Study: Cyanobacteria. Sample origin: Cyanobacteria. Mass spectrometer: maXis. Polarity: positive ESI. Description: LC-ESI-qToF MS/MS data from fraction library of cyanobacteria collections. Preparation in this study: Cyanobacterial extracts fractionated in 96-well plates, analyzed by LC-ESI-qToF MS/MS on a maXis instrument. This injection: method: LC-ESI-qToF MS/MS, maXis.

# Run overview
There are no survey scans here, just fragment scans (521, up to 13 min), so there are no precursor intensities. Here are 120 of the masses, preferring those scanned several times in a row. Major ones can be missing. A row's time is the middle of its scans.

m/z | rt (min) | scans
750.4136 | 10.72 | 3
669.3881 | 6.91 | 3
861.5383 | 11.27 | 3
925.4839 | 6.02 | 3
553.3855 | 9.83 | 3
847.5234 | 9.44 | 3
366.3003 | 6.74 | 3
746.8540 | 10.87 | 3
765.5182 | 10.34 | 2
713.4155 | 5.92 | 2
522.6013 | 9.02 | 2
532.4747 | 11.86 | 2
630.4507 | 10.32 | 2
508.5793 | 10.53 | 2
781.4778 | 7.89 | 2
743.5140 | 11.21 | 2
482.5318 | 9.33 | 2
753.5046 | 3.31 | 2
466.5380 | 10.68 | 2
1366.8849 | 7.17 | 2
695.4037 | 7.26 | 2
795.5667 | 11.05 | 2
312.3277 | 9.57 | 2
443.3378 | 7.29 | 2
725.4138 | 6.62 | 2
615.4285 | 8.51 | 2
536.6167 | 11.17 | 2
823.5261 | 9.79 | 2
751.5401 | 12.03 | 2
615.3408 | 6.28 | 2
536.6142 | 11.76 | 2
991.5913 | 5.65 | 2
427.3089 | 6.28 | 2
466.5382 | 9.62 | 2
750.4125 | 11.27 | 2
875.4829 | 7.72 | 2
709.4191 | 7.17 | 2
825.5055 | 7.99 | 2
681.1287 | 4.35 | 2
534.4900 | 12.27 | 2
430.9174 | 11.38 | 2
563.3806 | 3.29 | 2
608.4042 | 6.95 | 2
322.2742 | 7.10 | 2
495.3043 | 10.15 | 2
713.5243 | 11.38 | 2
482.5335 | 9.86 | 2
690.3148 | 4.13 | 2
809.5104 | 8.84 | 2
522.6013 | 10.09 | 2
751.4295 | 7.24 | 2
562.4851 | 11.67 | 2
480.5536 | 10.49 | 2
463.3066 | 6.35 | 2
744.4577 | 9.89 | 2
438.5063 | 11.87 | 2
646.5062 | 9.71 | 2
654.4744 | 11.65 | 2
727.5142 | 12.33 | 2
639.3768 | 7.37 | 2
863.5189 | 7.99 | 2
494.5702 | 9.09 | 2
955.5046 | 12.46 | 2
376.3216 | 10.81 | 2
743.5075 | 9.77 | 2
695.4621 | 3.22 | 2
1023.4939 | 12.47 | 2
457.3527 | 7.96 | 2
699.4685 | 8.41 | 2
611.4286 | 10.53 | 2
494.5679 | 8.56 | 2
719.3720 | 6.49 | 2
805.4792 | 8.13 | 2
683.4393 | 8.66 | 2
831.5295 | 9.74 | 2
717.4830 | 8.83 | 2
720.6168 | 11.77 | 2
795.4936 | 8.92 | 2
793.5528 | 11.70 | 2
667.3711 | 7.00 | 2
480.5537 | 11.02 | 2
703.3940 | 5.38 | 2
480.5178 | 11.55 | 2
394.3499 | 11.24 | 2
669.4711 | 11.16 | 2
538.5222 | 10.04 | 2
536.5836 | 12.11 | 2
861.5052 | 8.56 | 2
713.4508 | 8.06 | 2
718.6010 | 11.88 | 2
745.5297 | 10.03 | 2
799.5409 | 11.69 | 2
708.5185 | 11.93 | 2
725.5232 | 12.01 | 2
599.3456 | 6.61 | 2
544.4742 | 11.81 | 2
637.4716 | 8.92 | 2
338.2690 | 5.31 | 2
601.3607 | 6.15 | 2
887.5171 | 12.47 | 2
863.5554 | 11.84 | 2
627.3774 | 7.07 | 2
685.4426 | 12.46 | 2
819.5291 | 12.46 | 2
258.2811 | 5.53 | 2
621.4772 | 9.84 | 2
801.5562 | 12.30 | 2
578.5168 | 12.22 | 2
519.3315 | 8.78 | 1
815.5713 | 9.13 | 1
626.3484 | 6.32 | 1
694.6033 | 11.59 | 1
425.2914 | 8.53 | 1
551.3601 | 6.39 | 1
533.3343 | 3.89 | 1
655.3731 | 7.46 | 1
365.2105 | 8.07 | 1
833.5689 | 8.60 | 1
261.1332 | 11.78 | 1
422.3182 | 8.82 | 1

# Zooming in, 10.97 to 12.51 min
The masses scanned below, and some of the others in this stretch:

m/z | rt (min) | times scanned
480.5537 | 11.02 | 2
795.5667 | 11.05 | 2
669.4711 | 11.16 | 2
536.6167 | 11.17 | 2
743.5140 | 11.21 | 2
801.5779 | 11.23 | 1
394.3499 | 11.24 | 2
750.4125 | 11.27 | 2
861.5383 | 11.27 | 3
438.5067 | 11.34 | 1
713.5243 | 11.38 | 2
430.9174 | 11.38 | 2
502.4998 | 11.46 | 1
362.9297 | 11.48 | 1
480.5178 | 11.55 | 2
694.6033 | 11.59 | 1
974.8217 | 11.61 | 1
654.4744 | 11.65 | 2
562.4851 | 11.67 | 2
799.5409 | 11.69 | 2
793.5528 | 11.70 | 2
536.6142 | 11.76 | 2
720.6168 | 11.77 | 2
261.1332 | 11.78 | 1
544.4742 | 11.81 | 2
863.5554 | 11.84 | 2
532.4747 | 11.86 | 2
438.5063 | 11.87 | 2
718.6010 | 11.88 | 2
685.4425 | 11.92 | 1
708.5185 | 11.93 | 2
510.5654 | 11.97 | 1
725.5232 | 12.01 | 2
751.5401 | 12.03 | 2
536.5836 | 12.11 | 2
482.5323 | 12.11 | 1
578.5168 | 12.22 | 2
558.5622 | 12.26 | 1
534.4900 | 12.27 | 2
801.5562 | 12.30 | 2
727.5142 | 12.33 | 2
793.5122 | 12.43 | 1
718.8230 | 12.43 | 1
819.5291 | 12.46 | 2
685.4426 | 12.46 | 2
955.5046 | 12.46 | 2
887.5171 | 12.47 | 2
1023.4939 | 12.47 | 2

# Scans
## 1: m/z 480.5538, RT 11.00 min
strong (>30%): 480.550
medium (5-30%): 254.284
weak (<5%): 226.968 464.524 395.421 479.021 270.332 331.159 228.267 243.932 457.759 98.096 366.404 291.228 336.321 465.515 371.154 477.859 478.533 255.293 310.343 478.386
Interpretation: Best ion formula, uncertain: C33H70N+. A better scan would help confirm this.

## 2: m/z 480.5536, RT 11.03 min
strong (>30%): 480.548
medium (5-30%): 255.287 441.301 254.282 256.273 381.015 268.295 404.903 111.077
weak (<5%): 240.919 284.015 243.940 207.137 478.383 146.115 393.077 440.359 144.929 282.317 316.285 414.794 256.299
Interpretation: Best ion formula, uncertain: C33H70N+. A better scan would help confirm this.

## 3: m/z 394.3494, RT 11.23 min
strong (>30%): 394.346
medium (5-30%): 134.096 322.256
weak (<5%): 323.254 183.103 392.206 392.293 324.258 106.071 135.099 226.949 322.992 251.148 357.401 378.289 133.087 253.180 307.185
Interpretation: Likely DODPA, CC(C)(C)CC(C)(C)c1ccc(Nc2ccc(C(C)(C)CC(C)(C)C)cc2)cc1 (C28H43N, [M+H]+).

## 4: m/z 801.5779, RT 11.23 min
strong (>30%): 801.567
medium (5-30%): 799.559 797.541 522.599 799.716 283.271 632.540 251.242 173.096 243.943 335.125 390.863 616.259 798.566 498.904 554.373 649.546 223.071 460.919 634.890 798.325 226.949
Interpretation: Best ion formula, uncertain: C42H82NaO12+. Another ion of the same compound would help confirm this.

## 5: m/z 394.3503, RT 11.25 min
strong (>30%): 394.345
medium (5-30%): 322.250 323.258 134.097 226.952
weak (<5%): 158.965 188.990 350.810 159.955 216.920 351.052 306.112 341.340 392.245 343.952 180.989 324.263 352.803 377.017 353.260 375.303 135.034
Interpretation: Best ion formula, uncertain: C28H44N+. A better scan would help confirm this.

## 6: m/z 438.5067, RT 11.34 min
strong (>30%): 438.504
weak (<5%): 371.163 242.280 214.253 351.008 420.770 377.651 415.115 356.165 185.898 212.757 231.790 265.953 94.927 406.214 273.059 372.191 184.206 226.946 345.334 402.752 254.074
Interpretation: Best ion formula, uncertain: C30H64N+. A better scan would help confirm this.

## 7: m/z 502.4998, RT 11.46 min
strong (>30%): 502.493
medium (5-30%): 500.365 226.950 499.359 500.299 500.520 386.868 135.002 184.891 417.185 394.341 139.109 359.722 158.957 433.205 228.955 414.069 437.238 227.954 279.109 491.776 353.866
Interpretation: Best ion formula, uncertain: C32H65NNaO+. Another ion of the same compound would help confirm this.

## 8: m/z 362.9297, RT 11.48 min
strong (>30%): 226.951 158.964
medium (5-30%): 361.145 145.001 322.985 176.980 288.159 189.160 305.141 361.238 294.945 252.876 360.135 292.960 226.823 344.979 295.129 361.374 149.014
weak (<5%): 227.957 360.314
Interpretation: Reads as salt cluster ion. Confidence 0.80.

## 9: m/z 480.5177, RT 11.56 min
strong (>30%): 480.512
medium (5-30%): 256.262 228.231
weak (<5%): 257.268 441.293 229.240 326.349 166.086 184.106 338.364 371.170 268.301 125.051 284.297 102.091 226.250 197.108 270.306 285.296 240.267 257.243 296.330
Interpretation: C32H66NO+; most likely C32H65NO as [M+H]+. No structure assigned. Confidence 0.75.
Peak formulas, by exact mass: 102.091 C5H12NO+; 226.250 C15H32N+; 228.231 C14H30NO+; 240.267 C16H34N+; 256.262 C16H34NO+; 268.301 C18H38N+; 284.297 C18H38NO+; 296.330 C20H42N+; 480.512 C32H66NO+ (precursor)
Structure candidates for C32H65NO [M+H]+, most likely first: N-hexadecylhexadecanamide, CCCCCCCCCCCCCCCCNC(=O)CCCCCCCCCCCCCCC (0.43); N-octadecyltetradecanamide, CCCCCCCCCCCCCCCCCCNC(=O)CCCCCCCCCCCCC (0.14); something else (0.43)

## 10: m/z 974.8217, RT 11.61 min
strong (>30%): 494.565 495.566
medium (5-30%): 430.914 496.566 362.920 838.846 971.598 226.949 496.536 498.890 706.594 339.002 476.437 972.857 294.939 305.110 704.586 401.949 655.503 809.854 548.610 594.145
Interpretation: Best ion formula, uncertain: C63H108NO6+. A better scan would help confirm this. Much of the strong signal is not assigned to this ion.

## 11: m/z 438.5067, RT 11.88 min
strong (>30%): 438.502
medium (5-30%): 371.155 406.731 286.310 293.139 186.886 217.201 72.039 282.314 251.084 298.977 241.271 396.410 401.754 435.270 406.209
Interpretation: Best ion formula, uncertain: C30H64N+. A better scan would help confirm this.

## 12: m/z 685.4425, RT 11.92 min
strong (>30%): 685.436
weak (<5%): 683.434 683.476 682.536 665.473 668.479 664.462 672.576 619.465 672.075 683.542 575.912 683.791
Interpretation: Best ion formula, uncertain: C42H63NaO4P+. Another ion of the same compound would help confirm this.

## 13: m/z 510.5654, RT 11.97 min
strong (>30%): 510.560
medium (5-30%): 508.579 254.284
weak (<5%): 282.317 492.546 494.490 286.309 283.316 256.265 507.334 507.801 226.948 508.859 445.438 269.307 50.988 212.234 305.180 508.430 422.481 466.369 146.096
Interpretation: Best ion formula, uncertain: C34H72NO+. A better scan would help confirm this.

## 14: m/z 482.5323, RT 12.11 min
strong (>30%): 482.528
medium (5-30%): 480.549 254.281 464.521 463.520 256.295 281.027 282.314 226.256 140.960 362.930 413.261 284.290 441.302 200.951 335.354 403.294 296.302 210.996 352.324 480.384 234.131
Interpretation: The ion is C32H68NO+. A better scan would help confirm this.

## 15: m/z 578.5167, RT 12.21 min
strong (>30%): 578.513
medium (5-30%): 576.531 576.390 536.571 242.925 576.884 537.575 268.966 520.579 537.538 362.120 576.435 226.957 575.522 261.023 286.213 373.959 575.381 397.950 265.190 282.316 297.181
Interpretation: Best ion formula, uncertain: C34H69NNaO4+. Another ion of the same compound would help confirm this.

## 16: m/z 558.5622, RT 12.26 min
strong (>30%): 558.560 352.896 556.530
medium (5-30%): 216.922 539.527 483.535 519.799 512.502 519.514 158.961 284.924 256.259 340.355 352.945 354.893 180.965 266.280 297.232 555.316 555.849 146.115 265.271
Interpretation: Best ion formula, uncertain: C36H73NNaO+. Another ion of the same compound would help confirm this.

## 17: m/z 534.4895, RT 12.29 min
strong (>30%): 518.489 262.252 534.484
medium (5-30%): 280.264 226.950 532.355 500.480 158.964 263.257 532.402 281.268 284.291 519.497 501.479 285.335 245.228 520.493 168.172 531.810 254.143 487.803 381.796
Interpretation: Best ion formula, uncertain: C34H64NO3+.

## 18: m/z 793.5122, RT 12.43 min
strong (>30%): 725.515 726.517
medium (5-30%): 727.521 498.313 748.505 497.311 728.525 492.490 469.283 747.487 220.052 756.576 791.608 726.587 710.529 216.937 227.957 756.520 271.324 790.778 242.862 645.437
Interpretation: Best ion formula, uncertain: C43H79KO8P+. Another ion of the same compound would help confirm this.

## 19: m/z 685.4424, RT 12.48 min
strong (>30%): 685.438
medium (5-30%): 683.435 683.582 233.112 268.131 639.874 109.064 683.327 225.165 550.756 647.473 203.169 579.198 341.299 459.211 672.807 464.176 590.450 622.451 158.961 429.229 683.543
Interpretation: Best ion formula, uncertain: C42H63NaO4P+. Another ion of the same compound would help confirm this.

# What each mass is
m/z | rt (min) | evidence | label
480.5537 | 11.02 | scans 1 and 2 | tentatively C33H70N+
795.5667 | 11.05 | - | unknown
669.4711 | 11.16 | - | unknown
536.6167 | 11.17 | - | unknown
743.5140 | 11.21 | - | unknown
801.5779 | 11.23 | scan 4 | tentatively C42H82NaO12+
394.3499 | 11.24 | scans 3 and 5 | likely DODPA, C28H43N [M+H]+, usually a lab contaminant
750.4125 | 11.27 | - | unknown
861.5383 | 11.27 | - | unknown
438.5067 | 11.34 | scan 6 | tentatively C30H64N+
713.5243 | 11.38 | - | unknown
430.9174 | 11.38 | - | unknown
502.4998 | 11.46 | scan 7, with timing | probably [M+Na]+ of the molecule that gives 480.5178 (C32H65NO)
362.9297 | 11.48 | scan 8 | probably a salt cluster ion
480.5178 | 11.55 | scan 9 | probably C32H65NO [M+H]+
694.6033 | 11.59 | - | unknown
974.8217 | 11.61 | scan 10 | tentatively C63H108NO6+ (the spectrum may be mixed)
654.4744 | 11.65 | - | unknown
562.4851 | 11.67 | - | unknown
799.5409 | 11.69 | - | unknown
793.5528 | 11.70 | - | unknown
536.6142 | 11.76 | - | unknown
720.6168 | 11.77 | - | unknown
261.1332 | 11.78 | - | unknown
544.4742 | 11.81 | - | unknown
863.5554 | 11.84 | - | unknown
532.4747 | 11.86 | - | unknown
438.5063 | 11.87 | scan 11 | tentatively C30H64N+
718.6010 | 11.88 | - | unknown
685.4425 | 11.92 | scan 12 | tentatively C42H63NaO4P+
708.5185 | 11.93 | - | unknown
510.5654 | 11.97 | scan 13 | tentatively C34H72NO+
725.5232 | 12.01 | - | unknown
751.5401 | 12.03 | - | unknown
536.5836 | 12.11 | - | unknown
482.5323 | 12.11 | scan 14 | probably C32H68NO+
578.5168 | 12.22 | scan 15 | tentatively C34H69NNaO4+
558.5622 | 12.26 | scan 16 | tentatively C36H73NNaO+
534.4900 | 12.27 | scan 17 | tentatively C34H64NO3+
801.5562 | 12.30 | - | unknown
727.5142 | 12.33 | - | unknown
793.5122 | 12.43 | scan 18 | tentatively C43H79KO8P+
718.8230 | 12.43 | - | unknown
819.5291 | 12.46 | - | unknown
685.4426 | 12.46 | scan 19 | tentatively C42H63NaO4P+
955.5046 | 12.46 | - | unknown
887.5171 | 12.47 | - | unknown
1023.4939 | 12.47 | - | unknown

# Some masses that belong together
- At 11.55 min, 2 masses probably come from one molecule, C32H65NO: 480.5178 [M+H]+ and 502.4998 [M+Na]+.